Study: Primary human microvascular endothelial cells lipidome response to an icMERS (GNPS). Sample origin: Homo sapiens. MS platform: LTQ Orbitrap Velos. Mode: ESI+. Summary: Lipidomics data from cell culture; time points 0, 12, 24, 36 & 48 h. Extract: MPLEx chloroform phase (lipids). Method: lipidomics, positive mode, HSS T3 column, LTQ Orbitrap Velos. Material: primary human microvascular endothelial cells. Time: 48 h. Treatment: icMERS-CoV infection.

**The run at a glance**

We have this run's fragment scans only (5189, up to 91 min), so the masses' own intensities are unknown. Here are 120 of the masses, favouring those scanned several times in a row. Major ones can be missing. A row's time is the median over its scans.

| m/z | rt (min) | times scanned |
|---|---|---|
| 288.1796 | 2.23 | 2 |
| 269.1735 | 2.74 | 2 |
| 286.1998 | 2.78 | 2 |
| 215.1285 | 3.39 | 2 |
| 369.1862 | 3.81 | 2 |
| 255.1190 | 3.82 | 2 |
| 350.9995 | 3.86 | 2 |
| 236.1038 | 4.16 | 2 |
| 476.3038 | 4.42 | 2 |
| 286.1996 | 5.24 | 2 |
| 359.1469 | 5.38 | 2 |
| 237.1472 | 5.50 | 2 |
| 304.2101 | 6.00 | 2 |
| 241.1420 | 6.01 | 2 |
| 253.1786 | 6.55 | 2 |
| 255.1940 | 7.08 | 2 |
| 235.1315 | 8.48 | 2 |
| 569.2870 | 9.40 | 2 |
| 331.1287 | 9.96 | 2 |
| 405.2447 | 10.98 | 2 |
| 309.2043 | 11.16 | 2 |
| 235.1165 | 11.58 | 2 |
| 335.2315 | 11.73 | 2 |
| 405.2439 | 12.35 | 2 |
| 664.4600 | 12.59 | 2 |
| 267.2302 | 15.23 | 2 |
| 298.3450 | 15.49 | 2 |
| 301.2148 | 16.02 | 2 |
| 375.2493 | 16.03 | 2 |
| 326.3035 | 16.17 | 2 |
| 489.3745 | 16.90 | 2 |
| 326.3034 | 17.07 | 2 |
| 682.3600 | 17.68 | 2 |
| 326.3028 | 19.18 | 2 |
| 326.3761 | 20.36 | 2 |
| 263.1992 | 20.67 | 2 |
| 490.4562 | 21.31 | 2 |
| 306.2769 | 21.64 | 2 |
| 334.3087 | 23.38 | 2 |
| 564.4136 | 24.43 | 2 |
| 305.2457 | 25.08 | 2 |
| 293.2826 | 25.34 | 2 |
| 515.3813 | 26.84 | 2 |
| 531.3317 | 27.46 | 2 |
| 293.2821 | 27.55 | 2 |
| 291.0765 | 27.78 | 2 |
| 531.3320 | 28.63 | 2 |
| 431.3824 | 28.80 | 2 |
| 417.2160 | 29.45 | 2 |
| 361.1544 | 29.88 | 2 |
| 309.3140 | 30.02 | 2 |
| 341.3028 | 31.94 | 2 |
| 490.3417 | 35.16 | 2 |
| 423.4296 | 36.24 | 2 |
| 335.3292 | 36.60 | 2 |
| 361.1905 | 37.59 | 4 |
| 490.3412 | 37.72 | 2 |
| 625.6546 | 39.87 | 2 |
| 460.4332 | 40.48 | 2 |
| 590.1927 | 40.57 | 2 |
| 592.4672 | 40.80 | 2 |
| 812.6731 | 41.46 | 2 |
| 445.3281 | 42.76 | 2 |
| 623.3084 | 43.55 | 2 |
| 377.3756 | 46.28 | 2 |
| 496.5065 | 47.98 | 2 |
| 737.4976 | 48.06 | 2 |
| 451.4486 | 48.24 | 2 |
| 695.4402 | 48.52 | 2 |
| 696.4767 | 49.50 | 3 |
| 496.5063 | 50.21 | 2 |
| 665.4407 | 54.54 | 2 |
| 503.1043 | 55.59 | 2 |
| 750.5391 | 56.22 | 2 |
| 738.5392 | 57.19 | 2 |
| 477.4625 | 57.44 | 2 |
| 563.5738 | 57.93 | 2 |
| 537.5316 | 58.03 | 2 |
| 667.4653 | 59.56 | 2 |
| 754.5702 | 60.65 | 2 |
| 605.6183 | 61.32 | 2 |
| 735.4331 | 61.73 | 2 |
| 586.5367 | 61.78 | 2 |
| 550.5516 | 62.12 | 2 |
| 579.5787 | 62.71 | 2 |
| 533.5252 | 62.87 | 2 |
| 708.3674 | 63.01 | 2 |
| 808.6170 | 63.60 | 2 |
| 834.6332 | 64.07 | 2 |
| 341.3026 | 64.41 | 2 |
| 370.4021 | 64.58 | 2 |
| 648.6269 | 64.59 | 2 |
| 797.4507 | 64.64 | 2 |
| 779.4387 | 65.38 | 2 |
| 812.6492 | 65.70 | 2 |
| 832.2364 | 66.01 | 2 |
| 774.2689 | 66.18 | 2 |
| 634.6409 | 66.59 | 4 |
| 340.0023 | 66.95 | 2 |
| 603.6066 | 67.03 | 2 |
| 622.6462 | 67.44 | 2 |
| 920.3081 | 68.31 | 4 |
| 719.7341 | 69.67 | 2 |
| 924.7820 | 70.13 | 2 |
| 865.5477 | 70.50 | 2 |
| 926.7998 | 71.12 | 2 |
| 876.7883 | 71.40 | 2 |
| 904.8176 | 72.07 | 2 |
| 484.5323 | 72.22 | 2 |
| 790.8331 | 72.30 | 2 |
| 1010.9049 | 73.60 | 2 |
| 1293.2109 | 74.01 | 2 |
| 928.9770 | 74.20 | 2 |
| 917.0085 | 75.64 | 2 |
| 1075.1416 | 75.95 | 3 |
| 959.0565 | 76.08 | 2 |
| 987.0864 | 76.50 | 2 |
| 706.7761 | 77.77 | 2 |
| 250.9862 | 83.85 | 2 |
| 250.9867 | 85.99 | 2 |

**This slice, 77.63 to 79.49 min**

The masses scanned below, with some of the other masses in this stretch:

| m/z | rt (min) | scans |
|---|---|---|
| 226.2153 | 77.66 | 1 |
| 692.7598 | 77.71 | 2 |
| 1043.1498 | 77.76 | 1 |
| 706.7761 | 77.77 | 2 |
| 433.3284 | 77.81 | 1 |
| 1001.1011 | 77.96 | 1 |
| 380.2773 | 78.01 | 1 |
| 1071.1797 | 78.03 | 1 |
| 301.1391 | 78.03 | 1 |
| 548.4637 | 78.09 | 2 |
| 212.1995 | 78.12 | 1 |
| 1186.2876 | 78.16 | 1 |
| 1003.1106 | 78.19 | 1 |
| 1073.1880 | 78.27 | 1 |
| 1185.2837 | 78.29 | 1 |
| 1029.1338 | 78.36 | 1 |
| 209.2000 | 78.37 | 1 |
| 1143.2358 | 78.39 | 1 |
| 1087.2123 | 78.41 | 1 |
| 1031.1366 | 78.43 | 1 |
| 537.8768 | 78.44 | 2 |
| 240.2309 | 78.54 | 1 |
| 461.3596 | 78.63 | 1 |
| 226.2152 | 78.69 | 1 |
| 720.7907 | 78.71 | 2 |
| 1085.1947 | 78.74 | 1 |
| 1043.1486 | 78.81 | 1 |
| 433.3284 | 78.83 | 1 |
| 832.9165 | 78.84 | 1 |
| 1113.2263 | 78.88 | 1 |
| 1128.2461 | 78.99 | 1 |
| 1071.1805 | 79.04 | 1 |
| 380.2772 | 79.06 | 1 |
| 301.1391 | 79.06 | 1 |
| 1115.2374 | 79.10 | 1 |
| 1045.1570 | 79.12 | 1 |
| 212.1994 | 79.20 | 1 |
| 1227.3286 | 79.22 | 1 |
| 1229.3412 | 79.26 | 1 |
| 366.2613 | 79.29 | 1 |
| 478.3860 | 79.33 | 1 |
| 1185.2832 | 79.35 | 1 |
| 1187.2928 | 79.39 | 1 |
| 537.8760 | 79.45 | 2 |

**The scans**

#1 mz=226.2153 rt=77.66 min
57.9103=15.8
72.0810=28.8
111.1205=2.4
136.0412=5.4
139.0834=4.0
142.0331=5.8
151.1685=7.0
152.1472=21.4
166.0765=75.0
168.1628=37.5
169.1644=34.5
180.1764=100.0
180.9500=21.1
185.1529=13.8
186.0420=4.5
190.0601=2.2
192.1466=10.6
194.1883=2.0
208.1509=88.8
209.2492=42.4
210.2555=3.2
Ion formula probably C14H28NO+. Much of the strong signal is not assigned to this ion.

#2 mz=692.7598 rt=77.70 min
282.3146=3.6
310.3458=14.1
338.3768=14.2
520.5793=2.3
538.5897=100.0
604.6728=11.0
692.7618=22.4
Reads as inorganic or metal-containing ion. A better scan would help confirm this. Confidence 0.78.

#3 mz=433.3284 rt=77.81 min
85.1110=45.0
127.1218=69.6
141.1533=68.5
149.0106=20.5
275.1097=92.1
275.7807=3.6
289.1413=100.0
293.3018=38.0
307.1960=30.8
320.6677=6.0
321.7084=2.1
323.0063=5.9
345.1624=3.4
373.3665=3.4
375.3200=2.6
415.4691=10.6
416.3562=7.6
Ion formula probably C27H45O4+. A better scan would help confirm this. Much of the strong signal is not assigned to this ion.

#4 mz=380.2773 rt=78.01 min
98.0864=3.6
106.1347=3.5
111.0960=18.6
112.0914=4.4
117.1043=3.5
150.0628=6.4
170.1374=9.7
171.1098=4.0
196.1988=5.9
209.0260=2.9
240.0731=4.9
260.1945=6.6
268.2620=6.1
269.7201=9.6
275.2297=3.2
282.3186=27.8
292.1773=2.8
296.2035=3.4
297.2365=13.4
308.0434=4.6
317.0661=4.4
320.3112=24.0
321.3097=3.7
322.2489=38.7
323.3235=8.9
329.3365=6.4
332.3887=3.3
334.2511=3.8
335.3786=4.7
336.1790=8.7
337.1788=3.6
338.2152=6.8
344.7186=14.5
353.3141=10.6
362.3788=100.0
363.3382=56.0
Ion formula probably C22H38NO4+. A better scan would help confirm this.

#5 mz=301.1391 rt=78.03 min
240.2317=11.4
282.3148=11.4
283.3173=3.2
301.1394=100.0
Ion formula probably C16H22NaO4+.

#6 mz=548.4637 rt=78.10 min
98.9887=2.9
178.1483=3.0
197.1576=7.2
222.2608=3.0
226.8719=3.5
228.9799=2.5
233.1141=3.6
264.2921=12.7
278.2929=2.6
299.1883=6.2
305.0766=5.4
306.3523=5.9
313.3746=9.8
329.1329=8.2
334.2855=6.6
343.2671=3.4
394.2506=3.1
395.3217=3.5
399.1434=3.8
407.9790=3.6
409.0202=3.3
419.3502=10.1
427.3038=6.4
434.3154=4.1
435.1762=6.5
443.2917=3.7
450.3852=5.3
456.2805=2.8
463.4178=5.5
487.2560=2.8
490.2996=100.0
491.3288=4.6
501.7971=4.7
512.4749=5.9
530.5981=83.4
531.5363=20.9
Ion formula probably C34H62NO4+. A better scan would help confirm this.

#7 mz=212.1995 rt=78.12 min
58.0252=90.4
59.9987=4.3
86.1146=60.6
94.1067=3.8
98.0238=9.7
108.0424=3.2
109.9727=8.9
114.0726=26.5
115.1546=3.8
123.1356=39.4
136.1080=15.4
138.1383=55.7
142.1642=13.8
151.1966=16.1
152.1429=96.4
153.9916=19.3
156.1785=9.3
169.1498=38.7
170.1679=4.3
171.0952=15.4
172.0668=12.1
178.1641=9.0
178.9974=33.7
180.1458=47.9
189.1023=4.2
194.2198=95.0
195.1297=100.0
Ion formula probably C13H26NO+. Much of the strong signal is not assigned to this ion.

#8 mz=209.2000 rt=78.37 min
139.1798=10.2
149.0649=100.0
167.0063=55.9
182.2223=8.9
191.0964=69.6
Ion formula probably C13H25N2+. Much of the strong signal is not assigned to this ion.

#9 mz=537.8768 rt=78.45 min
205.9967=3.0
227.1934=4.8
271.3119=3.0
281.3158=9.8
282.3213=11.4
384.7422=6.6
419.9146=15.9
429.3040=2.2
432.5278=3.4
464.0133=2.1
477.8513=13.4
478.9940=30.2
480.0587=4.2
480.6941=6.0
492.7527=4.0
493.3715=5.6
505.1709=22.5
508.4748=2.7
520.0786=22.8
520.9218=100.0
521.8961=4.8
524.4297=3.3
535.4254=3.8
Reads as inorganic or metal-containing ion. A better scan would help confirm this. Confidence 0.78.

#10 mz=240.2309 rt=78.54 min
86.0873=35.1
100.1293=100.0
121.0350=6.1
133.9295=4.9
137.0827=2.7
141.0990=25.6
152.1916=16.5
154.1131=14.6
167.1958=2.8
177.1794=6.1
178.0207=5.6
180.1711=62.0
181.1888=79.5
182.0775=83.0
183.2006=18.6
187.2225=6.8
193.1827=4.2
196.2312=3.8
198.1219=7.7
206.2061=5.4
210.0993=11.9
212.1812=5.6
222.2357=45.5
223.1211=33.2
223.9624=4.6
Ion formula probably C15H30NO+. Much of the strong signal is not assigned to this ion.

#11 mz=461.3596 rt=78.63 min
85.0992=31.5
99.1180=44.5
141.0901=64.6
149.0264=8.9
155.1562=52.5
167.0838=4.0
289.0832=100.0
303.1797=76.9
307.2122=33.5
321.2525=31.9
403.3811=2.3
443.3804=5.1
Ion formula probably C29H49O4+. This spectrum alone may not be enough to confirm it. Much of the strong signal is not assigned to this ion.

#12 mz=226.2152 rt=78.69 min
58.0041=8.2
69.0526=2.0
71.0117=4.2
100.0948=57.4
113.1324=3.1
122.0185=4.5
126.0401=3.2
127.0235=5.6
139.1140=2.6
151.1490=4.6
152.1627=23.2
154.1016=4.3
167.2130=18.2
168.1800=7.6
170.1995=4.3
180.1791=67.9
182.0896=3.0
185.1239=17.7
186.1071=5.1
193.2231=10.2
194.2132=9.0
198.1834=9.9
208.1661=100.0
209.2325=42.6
Ion formula probably C14H28NO+. A better scan would help confirm this. Much of the strong signal is not assigned to this ion.

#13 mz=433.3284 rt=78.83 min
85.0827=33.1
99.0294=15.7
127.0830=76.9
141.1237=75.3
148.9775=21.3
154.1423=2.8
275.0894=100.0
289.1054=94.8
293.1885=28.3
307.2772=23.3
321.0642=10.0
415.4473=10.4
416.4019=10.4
Ion formula probably C27H45O4+. A better scan would help confirm this. Much of the strong signal is not assigned to this ion.

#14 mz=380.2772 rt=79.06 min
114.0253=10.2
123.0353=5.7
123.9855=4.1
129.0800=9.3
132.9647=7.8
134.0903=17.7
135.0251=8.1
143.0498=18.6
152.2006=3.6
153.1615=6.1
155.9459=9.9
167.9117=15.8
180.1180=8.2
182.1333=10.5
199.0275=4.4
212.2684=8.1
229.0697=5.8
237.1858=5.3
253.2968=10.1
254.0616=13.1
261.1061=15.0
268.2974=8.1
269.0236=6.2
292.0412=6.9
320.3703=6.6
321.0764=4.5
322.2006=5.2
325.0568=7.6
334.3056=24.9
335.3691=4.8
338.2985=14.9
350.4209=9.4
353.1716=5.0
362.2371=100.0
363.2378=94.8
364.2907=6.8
Ion formula probably C22H38NO4+.

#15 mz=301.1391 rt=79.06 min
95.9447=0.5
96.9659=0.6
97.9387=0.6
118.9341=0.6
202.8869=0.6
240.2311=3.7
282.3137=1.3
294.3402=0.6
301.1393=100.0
Composition C16H22NaO4+; not identified further. A better scan would help confirm this.

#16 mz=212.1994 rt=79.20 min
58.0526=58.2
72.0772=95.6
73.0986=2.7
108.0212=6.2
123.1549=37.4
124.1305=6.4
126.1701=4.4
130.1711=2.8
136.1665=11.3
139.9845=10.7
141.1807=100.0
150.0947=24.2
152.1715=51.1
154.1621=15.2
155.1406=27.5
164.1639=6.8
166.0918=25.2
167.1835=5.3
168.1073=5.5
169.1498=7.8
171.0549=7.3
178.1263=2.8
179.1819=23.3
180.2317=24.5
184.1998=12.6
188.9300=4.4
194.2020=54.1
Ion formula probably C13H26NO+. A better scan would help confirm this. Much of the strong signal is not assigned to this ion.

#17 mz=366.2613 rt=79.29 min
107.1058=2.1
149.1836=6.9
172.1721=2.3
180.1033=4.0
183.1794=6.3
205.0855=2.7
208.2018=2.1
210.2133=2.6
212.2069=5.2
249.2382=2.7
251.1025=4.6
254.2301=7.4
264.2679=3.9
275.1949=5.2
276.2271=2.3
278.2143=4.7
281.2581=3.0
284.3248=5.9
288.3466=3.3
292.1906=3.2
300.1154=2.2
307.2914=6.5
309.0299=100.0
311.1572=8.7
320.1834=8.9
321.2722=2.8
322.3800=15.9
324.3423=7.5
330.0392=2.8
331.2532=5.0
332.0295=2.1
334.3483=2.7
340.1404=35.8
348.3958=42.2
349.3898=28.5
Ion formula probably C21H36NO4+. A better scan would help confirm this. Much of the strong signal is not assigned to this ion.

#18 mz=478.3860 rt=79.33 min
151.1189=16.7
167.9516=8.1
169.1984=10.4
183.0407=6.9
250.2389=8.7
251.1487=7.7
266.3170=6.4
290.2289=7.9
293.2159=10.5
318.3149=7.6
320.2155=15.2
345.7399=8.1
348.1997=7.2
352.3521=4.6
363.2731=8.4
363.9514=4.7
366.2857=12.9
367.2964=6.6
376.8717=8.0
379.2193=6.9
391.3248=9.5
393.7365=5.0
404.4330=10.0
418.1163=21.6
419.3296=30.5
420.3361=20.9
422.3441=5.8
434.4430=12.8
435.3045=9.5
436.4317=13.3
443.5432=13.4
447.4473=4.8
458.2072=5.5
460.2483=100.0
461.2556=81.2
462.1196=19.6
Composition C29H52NO4+; not identified further. A better scan would help confirm this. Much of the strong signal is not assigned to this ion.

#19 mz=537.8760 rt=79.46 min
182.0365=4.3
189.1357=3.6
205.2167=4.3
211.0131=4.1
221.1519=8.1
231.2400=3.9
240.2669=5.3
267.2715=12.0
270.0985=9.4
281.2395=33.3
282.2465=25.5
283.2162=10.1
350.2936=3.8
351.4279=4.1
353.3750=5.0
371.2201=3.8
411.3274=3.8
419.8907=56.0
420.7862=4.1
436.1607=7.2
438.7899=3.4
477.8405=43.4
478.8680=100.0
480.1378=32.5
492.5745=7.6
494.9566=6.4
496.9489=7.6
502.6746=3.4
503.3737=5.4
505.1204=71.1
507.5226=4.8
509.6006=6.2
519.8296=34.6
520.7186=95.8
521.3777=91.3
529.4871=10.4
Reads as inorganic or metal-containing ion. A better scan would help confirm this. Confidence 0.78.

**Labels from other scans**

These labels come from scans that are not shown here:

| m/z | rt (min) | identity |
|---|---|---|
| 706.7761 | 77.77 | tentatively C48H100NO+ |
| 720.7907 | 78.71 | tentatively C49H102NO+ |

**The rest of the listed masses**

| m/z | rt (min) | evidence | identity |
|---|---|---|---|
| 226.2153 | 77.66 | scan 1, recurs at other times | tentatively C14H28NO+ (the spectrum may be mixed) (perhaps background, or a peak's tail) |
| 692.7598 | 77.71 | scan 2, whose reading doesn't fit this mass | not assigned |
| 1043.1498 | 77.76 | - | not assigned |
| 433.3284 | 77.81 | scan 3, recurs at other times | tentatively C27H45O4+ (the spectrum may be mixed) (perhaps background, or a peak's tail) |
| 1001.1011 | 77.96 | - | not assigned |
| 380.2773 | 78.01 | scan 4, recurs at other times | tentatively C22H38NO4+ (perhaps background, or a peak's tail) |
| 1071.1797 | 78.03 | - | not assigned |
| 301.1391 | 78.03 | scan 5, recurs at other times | tentatively C16H22NaO4+ (perhaps background, or a peak's tail) |
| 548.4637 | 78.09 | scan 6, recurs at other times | tentatively C34H62NO4+ (perhaps background, or a peak's tail) |
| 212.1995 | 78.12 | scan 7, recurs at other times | tentatively C13H26NO+ (the spectrum may be mixed) (perhaps background, or a peak's tail) |
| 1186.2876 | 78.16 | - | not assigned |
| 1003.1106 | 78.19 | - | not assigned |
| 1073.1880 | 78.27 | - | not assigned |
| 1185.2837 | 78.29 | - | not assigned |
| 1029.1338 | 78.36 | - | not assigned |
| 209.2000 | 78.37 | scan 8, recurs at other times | tentatively C13H25N2+ (the spectrum may be mixed) (perhaps background, or a peak's tail) |
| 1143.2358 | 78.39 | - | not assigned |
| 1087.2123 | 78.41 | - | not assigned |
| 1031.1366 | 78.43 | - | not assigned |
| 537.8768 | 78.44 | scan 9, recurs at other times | probably an inorganic or metal-containing ion (perhaps background, or a peak's tail) |
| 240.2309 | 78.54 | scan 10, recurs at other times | tentatively C15H30NO+ (the spectrum may be mixed) (perhaps background, or a peak's tail) |
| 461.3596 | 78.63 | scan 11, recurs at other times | tentatively C29H49O4+ (the spectrum may be mixed) (perhaps background, or a peak's tail) |
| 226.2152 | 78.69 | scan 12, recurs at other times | tentatively C14H28NO+ (the spectrum may be mixed) (perhaps background, or a peak's tail) |
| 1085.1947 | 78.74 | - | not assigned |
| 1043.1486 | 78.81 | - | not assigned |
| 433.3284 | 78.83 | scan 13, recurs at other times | tentatively C27H45O4+ (the spectrum may be mixed) (perhaps background, or a peak's tail) |
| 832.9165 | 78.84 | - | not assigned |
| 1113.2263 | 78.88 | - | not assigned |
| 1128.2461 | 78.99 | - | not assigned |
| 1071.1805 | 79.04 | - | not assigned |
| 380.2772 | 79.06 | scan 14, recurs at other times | tentatively C22H38NO4+ (perhaps background, or a peak's tail) |
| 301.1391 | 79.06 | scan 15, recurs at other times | probably C16H22NaO4+ (perhaps background, or a peak's tail) |
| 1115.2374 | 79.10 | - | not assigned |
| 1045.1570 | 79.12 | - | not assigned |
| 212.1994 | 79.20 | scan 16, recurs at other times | tentatively C13H26NO+ (the spectrum may be mixed) (perhaps background, or a peak's tail) |
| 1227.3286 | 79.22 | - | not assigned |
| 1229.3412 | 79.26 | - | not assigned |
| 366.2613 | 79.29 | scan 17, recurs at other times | tentatively C21H36NO4+ (the spectrum may be mixed) (perhaps background, or a peak's tail) |
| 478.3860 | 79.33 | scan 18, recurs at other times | probably C29H52NO4+ (the spectrum may be mixed) (perhaps background, or a peak's tail) |
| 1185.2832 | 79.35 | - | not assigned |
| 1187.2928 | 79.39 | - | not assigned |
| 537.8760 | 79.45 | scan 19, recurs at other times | probably an inorganic or metal-containing ion (perhaps background, or a peak's tail) |